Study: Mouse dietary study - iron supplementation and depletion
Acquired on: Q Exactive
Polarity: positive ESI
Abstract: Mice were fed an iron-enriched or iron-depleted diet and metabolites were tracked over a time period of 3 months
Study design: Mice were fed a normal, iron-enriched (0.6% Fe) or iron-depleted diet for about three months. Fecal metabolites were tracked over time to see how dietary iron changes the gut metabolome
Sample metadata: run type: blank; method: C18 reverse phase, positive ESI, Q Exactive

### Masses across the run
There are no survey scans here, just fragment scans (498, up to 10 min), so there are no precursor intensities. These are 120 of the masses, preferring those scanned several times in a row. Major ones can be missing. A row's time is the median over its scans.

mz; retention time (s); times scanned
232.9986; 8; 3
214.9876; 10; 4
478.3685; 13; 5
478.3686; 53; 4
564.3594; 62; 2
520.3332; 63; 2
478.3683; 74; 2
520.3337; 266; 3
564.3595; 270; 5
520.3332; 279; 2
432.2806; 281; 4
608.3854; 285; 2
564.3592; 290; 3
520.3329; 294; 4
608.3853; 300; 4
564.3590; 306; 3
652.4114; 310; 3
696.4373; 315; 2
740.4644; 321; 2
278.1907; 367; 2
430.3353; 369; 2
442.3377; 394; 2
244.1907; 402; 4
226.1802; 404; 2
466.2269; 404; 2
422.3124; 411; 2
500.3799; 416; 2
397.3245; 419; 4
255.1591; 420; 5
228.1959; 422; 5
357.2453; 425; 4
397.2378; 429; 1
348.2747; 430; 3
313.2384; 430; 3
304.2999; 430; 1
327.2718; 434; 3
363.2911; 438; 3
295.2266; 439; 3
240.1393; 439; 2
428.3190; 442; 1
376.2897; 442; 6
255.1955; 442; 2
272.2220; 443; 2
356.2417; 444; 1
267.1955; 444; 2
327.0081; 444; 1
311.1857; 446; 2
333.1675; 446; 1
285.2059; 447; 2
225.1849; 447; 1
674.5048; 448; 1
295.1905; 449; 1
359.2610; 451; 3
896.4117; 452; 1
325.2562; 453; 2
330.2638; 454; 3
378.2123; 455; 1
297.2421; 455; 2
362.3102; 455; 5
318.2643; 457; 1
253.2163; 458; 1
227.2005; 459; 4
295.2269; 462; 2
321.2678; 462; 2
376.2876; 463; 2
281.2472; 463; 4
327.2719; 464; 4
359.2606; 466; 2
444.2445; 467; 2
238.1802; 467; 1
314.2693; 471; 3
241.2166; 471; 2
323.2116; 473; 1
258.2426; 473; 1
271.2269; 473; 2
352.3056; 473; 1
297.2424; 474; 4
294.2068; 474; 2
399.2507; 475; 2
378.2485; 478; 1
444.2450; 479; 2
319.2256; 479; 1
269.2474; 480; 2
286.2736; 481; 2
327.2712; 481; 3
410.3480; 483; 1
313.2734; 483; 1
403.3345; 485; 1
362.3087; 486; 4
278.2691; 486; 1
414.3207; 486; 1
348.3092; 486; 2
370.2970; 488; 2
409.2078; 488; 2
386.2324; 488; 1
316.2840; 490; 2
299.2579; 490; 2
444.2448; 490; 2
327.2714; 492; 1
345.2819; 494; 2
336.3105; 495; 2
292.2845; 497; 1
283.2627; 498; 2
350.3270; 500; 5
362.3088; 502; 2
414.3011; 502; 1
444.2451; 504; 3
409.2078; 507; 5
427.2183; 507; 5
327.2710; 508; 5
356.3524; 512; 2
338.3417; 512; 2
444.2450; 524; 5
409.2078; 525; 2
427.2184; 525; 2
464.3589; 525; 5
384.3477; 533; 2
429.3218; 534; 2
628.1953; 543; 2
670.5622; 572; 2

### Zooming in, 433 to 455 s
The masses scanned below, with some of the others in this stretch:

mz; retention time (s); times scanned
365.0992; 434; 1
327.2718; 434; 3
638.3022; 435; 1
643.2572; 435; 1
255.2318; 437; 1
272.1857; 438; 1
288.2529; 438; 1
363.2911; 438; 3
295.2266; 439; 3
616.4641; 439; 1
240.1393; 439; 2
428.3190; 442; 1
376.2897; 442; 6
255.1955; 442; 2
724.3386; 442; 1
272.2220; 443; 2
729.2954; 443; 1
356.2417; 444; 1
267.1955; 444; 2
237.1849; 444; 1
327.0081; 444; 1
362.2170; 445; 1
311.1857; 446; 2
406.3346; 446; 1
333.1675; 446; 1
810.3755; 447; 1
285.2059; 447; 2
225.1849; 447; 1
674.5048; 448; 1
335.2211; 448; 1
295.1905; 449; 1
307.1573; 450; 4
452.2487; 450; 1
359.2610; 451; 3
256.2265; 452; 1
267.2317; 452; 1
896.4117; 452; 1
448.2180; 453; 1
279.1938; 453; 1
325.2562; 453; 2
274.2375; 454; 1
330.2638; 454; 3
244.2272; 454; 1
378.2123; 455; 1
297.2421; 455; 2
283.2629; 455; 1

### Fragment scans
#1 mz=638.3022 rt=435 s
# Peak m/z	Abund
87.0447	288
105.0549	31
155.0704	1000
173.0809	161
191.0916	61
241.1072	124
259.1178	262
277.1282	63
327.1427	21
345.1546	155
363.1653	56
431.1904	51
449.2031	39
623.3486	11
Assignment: [M+NH4]+ of C28H44O15, probably CC(O)CC(=O)OC(C)CC(=O)OC(C)CC(=O)OC(C)CC(=O)OC(C)CC(=O)OC(C)CC(=O)OC(C)CC(=O)O. Confidence 0.75. Likely class: Carboxylic acids and derivatives.
Fragment ions: 431.1904: C20H31O10+; 363.1653: C16H27O9+; 345.1546: C16H25O8+; 277.1282: C12H21O7+; 259.1178: C12H19O6+; 241.1072: C12H17O5+; 191.0916: C8H15O5+; 173.0809: C8H13O4+; 155.0704: C8H11O3+; 87.0447: C4H7O2+
Chance of each structure for C28H44O15 [M+NH4]+: CC(O)CC(=O)OC(C)CC(=O)OC(C)CC(=O)OC(C)CC(=O)OC(C)CC(=O)OC(C)CC(=O)OC(C)CC(=O)O 0.75; other 0.25

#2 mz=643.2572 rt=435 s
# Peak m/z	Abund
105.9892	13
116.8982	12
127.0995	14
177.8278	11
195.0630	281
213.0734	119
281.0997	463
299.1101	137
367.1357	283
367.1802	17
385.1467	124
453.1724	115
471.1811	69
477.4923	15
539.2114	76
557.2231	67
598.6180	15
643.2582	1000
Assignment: Elutes with scan 1, and together they fit one molecule, C28H44O15, as [M+NH4]+ there and [M+Na]+ here. [M+Na]+ of C28H44O15, probably CC(O)CC(=O)OC(C)CC(=O)OC(C)CC(=O)OC(C)CC(=O)OC(C)CC(=O)OC(C)CC(=O)OC(C)CC(=O)O. Confidence 0.80. Likely class: Carboxylic acids and derivatives.
Fragment ions: 643.2582: precursor; 453.1724: C20H30NaO10+ loss of C8H14O5; 385.1467: C16H26NaO9+; 367.1357: C16H24NaO8+; 299.1101: C12H20NaO7+; 281.0997: C12H18NaO6+; 213.0734: C8H14NaO5+; 195.0630: C8H12NaO4+
Chance of each structure for C28H44O15 [M+Na]+: CC(O)CC(=O)OC(C)CC(=O)OC(C)CC(=O)OC(C)CC(=O)OC(C)CC(=O)OC(C)CC(=O)OC(C)CC(=O)O 0.80; other 0.20

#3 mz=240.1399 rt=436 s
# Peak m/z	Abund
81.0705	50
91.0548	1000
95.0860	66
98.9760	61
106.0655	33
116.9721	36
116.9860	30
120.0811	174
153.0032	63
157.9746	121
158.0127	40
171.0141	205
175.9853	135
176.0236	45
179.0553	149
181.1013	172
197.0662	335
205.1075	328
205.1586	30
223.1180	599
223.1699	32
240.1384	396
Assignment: Small ions: 120.0811 C8H10N+, 95.0860 C7H11+, 91.0548 C7H7+. Possible markers: 120.0811 (phenylalanine immonium), 91.0548 (benzyl or tropylium).

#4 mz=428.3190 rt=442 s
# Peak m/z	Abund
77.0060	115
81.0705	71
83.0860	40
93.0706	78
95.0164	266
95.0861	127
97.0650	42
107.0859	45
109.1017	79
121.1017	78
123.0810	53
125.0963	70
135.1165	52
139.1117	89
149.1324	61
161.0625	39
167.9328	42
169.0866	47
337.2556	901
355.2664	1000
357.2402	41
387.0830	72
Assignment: Losses from the precursor: C3H9NO2 to 337.2556. Tentative formulas, best first: C24H46NO3S+, score 0.70. Top candidate: [M+H]+ of C24H45NO3S. Under C24H46NO3S+: fragment formulas: 355.2664 C21H39O2S+, 337.2556 C21H37OS+, 169.0866 C9H13O3+, 149.1324 C11H17+, 139.1117 C9H15O+, 135.1165 C10H15+, 125.0963 C8H13O+, 123.0810 C8H11O+, 121.1017 C9H13+, 109.1017 C8H13+, 107.0859 C8H11+, 97.0650 C6H9O+, 95.0861 C7H11+, 95.0164 C2H7O2S+, 93.0706 C7H9+, 81.0705 C6H9+, 77.0060 C2H5OS+.

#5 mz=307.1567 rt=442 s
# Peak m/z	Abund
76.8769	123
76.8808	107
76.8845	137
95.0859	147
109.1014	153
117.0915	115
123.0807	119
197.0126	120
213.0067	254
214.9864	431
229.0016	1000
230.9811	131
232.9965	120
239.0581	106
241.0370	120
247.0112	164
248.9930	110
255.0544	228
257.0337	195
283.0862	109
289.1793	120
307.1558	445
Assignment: Small ions: 117.0915 C6H13O2+, 109.1014 C8H13+, 95.0859 C7H11+.

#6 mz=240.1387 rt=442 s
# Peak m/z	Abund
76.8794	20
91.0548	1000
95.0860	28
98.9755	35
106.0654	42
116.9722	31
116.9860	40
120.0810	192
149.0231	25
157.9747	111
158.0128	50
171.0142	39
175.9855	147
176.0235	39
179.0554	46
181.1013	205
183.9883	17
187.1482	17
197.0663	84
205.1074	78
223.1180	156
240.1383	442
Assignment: Tentative formulas, best first: C16H18NO+, score 0.64. Top candidate: [M+H]+ of C16H17NO. Under C16H18NO+: fragment formulas: 181.1013 C14H13+, 120.0810 C8H10N+, 106.0654 C7H8N+, 91.0548 C7H7+.

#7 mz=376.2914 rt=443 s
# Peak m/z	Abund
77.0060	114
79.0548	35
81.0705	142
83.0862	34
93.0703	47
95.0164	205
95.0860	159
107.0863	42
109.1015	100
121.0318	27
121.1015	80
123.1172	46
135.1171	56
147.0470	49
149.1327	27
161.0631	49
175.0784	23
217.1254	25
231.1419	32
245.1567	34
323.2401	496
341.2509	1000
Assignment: Small ions: 135.1171 C10H15+, 121.1015 C9H13+, 109.1015 C8H13+, 95.0860 C7H11+, 81.0705 C6H9+.

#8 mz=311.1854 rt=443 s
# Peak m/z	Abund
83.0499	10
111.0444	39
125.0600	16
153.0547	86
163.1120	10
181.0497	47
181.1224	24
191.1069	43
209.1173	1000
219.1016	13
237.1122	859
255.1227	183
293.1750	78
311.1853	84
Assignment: Ion formula probably C17H27O5+. Confidence 0.83.
Fragment ions: 311.1853: precursor; 293.1750: C17H25O4+ loss of H2O; 255.1227: C13H19O5+ loss of C4H8; 237.1122: C13H17O4+ loss of C4H10O; 209.1173: C12H17O3+ loss of C5H10O2; 191.1069: C12H15O2+ loss of C5H12O3; 181.0497: C9H9O4+ loss of C8H18O; 153.0547: C8H9O3+ loss of C9H18O2

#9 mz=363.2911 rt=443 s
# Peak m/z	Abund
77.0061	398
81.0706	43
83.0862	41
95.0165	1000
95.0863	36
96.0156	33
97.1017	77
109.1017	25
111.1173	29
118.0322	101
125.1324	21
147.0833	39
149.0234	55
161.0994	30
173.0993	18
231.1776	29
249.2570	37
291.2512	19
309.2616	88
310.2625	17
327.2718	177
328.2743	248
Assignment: Losses from the precursor: 2 H2O to 327.2718. Small ions: 97.1017 C7H13+.

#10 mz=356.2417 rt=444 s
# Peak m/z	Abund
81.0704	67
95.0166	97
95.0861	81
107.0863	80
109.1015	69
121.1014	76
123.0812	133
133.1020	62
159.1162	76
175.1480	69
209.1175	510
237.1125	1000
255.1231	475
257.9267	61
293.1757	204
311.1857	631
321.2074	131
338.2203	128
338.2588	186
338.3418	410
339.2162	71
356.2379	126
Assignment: Likely formula C19H30O5 ([M+NH4]+, ion C19H34NO5+). Confidence 0.82.
Fragment ions: 339.2162: C19H31O5+ loss of NH3; 321.2074: C19H29O4+ loss of H2O + NH3; 311.1857: C17H27O5+ loss of C2H7N; 293.1757: C17H25O4+; 255.1231: C13H19O5+ loss of C6H15N; 209.1175: C12H17O3+ loss of C7H17NO2; 175.1480: C13H19+ loss of C6H15NO5; 133.1020: C10H13+; 123.0812: C8H11O+; 121.1014: C9H13+; 109.1015: C8H13+; 107.0863: C8H11+; 95.0861: C7H11+; 81.0704: C6H9+

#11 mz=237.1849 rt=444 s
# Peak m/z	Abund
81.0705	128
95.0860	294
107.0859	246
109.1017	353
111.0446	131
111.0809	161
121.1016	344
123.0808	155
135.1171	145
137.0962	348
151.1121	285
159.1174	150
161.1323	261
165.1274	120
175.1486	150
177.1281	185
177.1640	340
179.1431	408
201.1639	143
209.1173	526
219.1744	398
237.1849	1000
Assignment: Likely formula C15H24O2 ([M+H]+, ion C15H25O2+). Confidence 0.70.
Fragment ions: 237.1849: precursor; 219.1744: C15H23O+ loss of H2O; 201.1639: C15H21+ loss of 2 H2O; 179.1431: C12H19O+ loss of C3H6O; 177.1640: C13H21+ loss of C2H4O2; 177.1281: C12H17O+ loss of C3H8O; 175.1486: C13H19+ loss of C2H6O2; 165.1274: C11H17O+ loss of C4H8O; 161.1323: C12H17+ loss of C3H8O2; 159.1174: C12H15+; 151.1121: C10H15O+ loss of C5H10O; 137.0962: C9H13O+ loss of C6H12O; 135.1171: C10H15+ loss of C5H10O2; 123.0808: C8H11O+ loss of C7H14O; 121.1016: C9H13+ loss of C6H12O2; 111.0809: C7H11O+ loss of C8H14O; 111.0446: C6H7O2+ loss of C9H18; 109.1017: C8H13+ loss of C7H12O2; 107.0859: C8H11+ loss of C7H14O2; 95.0860: C7H11+ loss of C8H14O2; 81.0705: C6H9+ loss of C9H16O2

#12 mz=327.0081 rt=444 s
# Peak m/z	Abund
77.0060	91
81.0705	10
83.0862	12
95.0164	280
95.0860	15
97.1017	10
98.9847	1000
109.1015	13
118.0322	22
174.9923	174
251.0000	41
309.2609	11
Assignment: The ion is C9H19Cl3O4P+.

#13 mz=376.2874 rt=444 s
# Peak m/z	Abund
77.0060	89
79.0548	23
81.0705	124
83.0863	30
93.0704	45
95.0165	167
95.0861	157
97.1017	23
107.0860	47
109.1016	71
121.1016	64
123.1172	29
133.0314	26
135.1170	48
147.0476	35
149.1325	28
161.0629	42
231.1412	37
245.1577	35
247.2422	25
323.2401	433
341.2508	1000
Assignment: Losses from the precursor: H2O + NH3 to 341.2508. Tentative formulas, best first: C20H42NO3S+, score 0.53. Top candidate: [M+H]+ of C20H41NO3S. Under C20H42NO3S+: assigned product ions: 341.2508 C20H37O2S+, 323.2401 C20H35OS+, 161.0629 C7H13O2S+, 135.1170 C10H15+, 121.1016 C9H13+, 109.1016 C8H13+, 107.0860 C8H11+, 95.0861 C7H11+, 95.0165 C2H7O2S+, 93.0704 C7H9+, 81.0705 C6H9+, 77.0060 C2H5OS+.

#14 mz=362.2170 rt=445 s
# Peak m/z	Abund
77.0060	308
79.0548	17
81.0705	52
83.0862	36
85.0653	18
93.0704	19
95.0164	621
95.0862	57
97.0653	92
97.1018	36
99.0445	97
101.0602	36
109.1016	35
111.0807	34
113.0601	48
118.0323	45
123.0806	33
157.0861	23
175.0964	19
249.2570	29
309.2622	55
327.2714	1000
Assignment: Ion formula probably C17H32NO7+. The call may need more than this one scan. Much of the strong signal is not assigned to this ion.

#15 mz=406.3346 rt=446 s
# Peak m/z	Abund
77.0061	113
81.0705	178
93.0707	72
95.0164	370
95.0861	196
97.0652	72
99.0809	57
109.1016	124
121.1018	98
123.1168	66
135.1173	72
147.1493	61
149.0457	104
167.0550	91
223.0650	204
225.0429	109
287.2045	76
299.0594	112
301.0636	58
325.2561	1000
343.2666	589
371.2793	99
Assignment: Ion formula probably C22H48NO3S+. Confidence 0.53.
Fragment ions: 343.2666: C20H39O2S+; 325.2561: C20H37OS+; 135.1173: C10H15+; 123.1168: C9H15+; 121.1018: C9H13+; 109.1016: C8H13+; 99.0809: C6H11O+; 97.0652: C6H9O+; 95.0861: C7H11+; 95.0164: C2H7O2S+; 93.0707: C7H9+; 81.0705: C6H9+; 77.0061: C2H5OS+

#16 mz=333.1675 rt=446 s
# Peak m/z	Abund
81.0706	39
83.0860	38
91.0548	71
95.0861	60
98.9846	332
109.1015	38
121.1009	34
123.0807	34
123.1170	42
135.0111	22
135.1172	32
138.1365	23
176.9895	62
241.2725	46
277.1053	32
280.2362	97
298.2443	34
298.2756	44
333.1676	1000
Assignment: Ion formula probably C17H26NaO5+. Confidence 0.75.
Fragment ions: 333.1676: precursor; 277.1053: C13H18NaO5+ loss of C4H8; 135.1172: C10H15+ loss of C7H11NaO5; 123.1170: C9H15+; 123.0807: C8H11O+; 121.1009: C9H13+; 109.1015: C8H13+; 95.0861: C7H11+; 91.0548: C7H7+; 83.0860: C6H11+; 81.0706: C6H9+

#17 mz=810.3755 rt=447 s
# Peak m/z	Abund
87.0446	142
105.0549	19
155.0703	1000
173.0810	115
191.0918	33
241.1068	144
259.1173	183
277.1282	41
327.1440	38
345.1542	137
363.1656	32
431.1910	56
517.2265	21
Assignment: [M+NH4]+ of C36H56O19, probably CC(O)CC(=O)OC(C)CC(=O)OC(C)CC(=O)OC(C)CC(=O)OC(C)CC(=O)OC(C)CC(=O)OC(C)CC(=O)OC(C)CC(=O)OC(C)CC(=O)O. Confidence 0.75. Likely class: Carboxylic acids and derivatives.
Fragment ions: 431.1910: C20H31O10+; 345.1542: C16H25O8+; 277.1282: C12H21O7+; 259.1173: C12H19O6+; 241.1068: C12H17O5+; 173.0810: C8H13O4+; 155.0703: C8H11O3+; 87.0446: C4H7O2+
Chance of each structure for C36H56O19 [M+NH4]+: CC(O)CC(=O)OC(C)CC(=O)OC(C)CC(=O)OC(C)CC(=O)OC(C)CC(=O)OC(C)CC(=O)OC(C)CC(=O)OC(C)CC(=O)OC(C)CC(=O)O 0.75; other 0.25

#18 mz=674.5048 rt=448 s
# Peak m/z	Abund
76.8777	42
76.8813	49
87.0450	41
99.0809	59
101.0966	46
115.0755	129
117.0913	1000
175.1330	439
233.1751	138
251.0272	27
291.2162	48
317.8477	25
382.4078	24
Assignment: [M+NH4]+ of C33H68O12, probably PPG (11), CC(O)COC(C)COC(C)COC(C)COC(C)COC(C)COC(C)COC(C)COC(C)COC(C)COC(C)CO. Confidence 0.71. Likely class: Organooxygen compounds.
Fragment ions: 291.2162: C15H31O5+; 233.1751: C12H25O4+; 175.1330: C9H19O3+; 117.0913: C6H13O2+; 115.0755: C6H11O2+; 101.0966: C6H13O+; 99.0809: C6H11O+; 87.0450: C4H7O2+
Chance of each structure for C33H68O12 [M+NH4]+: PPG (11), CC(O)COC(C)COC(C)COC(C)COC(C)COC(C)COC(C)COC(C)COC(C)COC(C)COC(C)CO 0.71; other 0.29

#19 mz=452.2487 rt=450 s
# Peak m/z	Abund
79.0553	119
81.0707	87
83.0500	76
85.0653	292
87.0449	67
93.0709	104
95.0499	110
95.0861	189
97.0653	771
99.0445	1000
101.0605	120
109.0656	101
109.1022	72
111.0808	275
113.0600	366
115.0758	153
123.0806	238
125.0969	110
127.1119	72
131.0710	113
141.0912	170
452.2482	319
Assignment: Likely formula C20H34O10 ([M+NH4]+, ion C20H38NO10+). Confidence 0.76.
Fragment ions: 452.2482: precursor; 141.0912: C8H13O2+; 131.0710: C6H11O3+; 127.1119: C8H15O+; 125.0969: C8H13O+; 123.0806: C8H11O+; 115.0758: C6H11O2+; 113.0600: C6H9O2+; 111.0808: C7H11O+; 109.1022: C8H13+; 109.0656: C7H9O+; 101.0605: C5H9O2+; 99.0445: C5H7O2+; 97.0653: C6H9O+; 95.0861: C7H11+; 95.0499: C6H7O+; 93.0709: C7H9+; 87.0449: C4H7O2+; 85.0653: C5H9O+; 83.0500: C5H7O+; 81.0707: C6H9+; 79.0553: C6H7+

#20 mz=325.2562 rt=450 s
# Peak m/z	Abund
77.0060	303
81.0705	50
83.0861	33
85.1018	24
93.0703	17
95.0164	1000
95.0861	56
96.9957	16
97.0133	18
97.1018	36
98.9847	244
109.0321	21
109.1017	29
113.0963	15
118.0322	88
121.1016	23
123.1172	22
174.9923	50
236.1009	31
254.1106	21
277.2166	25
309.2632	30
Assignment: Ion formula probably C20H37OS+. Another ion of the same compound would help confirm this. Much of the strong signal is not assigned to this ion.

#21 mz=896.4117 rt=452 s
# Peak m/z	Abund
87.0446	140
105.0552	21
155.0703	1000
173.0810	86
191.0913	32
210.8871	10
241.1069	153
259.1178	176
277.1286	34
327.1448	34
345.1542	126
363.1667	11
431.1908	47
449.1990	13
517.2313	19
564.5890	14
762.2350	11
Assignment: [M+NH4]+ of C40H62O21, probably CC(O)CC(=O)OC(C)CC(=O)OC(C)CC(=O)OC(C)CC(=O)OC(C)CC(=O)OC(C)CC(=O)OC(C)CC(=O)OC(C)CC(=O)OC(C)CC(=O)OC(C)CC(=O)O. Confidence 0.71. Likely class: Carboxylic acids and derivatives.
Fragment ions: 431.1908: C20H31O10+; 345.1542: C16H25O8+; 259.1178: C12H19O6+; 241.1069: C12H17O5+; 173.0810: C8H13O4+; 155.0703: C8H11O3+; 87.0446: C4H7O2+
Chance of each structure for C40H62O21 [M+NH4]+: CC(O)CC(=O)OC(C)CC(=O)OC(C)CC(=O)OC(C)CC(=O)OC(C)CC(=O)OC(C)CC(=O)OC(C)CC(=O)OC(C)CC(=O)OC(C)CC(=O)OC(C)CC(=O)O 0.71; other 0.29

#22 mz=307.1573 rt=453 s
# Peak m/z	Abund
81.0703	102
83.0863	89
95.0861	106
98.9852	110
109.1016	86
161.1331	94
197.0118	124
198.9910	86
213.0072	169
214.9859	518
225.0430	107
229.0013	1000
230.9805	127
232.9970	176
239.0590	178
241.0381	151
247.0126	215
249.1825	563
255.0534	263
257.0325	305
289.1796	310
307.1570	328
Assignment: Small ions: 161.1331 C12H17+, 109.1016 C8H13+, 95.0861 C7H11+, 83.0863 C6H11+, 81.0703 C6H9+.

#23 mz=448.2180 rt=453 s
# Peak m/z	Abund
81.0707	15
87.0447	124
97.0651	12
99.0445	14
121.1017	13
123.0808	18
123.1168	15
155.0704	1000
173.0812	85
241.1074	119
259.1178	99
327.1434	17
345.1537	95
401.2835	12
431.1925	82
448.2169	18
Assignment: [M+NH4]+ of C20H30O10; best candidate, uncertain: CC1CC(=O)OC(C)CC(=O)OC(C)CC(=O)OC(C)CC(=O)OC(C)CC(=O)O1. Confidence 0.66.
Fragment ions: 448.2169: precursor; 431.1925: C20H31O10+ loss of NH3; 345.1537: C16H25O8+ loss of C4H9NO2; 259.1178: C12H19O6+ loss of C8H15NO4; 241.1074: C12H17O5+; 173.0812: C8H13O4+; 155.0704: C8H11O3+; 87.0447: C4H7O2+
Chance of each structure for C20H30O10 [M+NH4]+: CC1CC(=O)OC(C)CC(=O)OC(C)CC(=O)OC(C)CC(=O)OC(C)CC(=O)O1 0.66; CCC1OC(=O)C(CC)OC(=O)C(CC)OC(=O)C(CC)OC(=O)C(CC)OC1=O 0.03; other 0.31

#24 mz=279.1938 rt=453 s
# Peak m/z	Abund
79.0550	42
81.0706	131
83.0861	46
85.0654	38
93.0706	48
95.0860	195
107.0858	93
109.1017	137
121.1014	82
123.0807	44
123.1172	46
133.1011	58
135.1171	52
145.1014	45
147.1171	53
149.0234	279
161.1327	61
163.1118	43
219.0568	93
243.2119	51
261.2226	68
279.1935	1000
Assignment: Small ions: 161.1327 C12H17+, 147.1171 C11H15+, 145.1014 C11H13+, 135.1171 C10H15+, 133.1011 C10H13+, 123.1172 C9H15+, 121.1014 C9H13+, 109.1017 C8H13+, 107.0858 C8H11+, 95.0860 C7H11+, 85.0654 C5H9O+, 83.0861 C6H11+, 81.0706 C6H9+, 79.0550 C6H7+.

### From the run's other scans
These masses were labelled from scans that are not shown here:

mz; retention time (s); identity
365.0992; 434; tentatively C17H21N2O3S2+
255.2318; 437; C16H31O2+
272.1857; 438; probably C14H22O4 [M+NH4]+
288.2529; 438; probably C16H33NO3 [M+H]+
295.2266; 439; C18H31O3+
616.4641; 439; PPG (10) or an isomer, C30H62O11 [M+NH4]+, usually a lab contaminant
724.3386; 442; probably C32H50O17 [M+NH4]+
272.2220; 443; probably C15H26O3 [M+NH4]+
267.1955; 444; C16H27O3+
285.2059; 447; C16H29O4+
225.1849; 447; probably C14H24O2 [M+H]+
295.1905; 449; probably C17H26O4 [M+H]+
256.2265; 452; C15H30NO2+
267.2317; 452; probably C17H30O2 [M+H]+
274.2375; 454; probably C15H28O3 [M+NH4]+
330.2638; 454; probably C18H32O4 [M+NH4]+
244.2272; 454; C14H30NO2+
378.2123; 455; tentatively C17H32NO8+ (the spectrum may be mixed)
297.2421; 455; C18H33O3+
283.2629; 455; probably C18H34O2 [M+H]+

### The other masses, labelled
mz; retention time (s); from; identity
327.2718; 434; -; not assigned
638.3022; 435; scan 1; likely CC(O)CC(=O)OC(C)CC(=O)OC(C)CC(=O)OC(C)CC(=O)OC(C)CC(=O)OC(C)CC(=O)OC(C)CC(=O)O, C28H44O15 [M+NH4]+, usually a lab contaminant
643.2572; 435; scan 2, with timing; probably [M+Na]+ of the molecule that gives 638.3022 (C28H44O15), usually a lab contaminant
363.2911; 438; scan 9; not assigned
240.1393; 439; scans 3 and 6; not assigned
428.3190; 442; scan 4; not assigned
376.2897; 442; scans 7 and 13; not assigned
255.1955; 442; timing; probably [M+H]+ of the molecule that gives 272.2220 (C15H26O3)
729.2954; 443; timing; probably [M+Na]+ of the molecule that gives 724.3386 (C32H50O17)
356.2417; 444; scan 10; probably C19H30O5 [M+NH4]+
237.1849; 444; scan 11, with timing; probably [M+H-H2O]+ of the molecule that gives 272.2220 (C15H26O3)
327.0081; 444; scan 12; probably C9H19Cl3O4P+
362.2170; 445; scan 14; tentatively C17H32NO7+ (the spectrum may be mixed)
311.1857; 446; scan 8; tentatively C17H27O5+
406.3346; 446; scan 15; tentatively C22H48NO3S+
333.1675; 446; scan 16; tentatively C17H26NaO5+
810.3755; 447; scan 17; likely CC(O)CC(=O)OC(C)CC(=O)OC(C)CC(=O)OC(C)CC(=O)OC(C)CC(=O)OC(C)CC(=O)OC(C)CC(=O)OC(C)CC(=O)OC(C)CC(=O)O, C36H56O19 [M+NH4]+, usually a lab contaminant
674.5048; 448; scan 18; likely PPG (11), C33H68O12 [M+NH4]+, usually a lab contaminant
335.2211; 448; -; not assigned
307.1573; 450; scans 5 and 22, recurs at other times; not assigned (perhaps background, or a peak's tail)
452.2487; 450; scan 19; probably C20H34O10 [M+NH4]+
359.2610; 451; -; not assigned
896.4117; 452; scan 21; likely CC(O)CC(=O)OC(C)CC(=O)OC(C)CC(=O)OC(C)CC(=O)OC(C)CC(=O)OC(C)CC(=O)OC(C)CC(=O)OC(C)CC(=O)OC(C)CC(=O)OC(C)CC(=O)O, C40H62O21 [M+NH4]+
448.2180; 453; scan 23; tentatively CC1CC(=O)OC(C)CC(=O)OC(C)CC(=O)OC(C)CC(=O)OC(C)CC(=O)O1, C20H30O10 [M+NH4]+, usually a lab contaminant
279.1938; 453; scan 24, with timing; probably [M+Na]+ of the molecule that gives 274.2375 (C15H28O3)
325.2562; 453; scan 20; tentatively C20H37OS+ (the spectrum may be mixed)

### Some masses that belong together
- At 435 s, 2 masses probably come from one molecule, likely CC(O)CC(=O)OC(C)CC(=O)OC(C)CC(=O)OC(C)CC(=O)OC(C)CC(=O)OC(C)CC(=O)OC(C)CC(=O)O (C28H44O15), usually a lab contaminant: 638.3022 [M+NH4]+ and 643.2572 [M+Na]+.
- At 442 s, 2 masses probably come from one molecule, C32H50O17: 724.3386 [M+NH4]+ and 729.2954 [M+Na]+.
- At 443 s, 3 masses probably come from one molecule, C15H26O3: 272.2220 [M+NH4]+, 255.1955 [M+H]+ and 237.1849 [M+H-H2O]+.
- At 454 s, 2 masses probably come from one molecule, C15H28O3: 274.2375 [M+NH4]+ and 279.1938 [M+Na]+.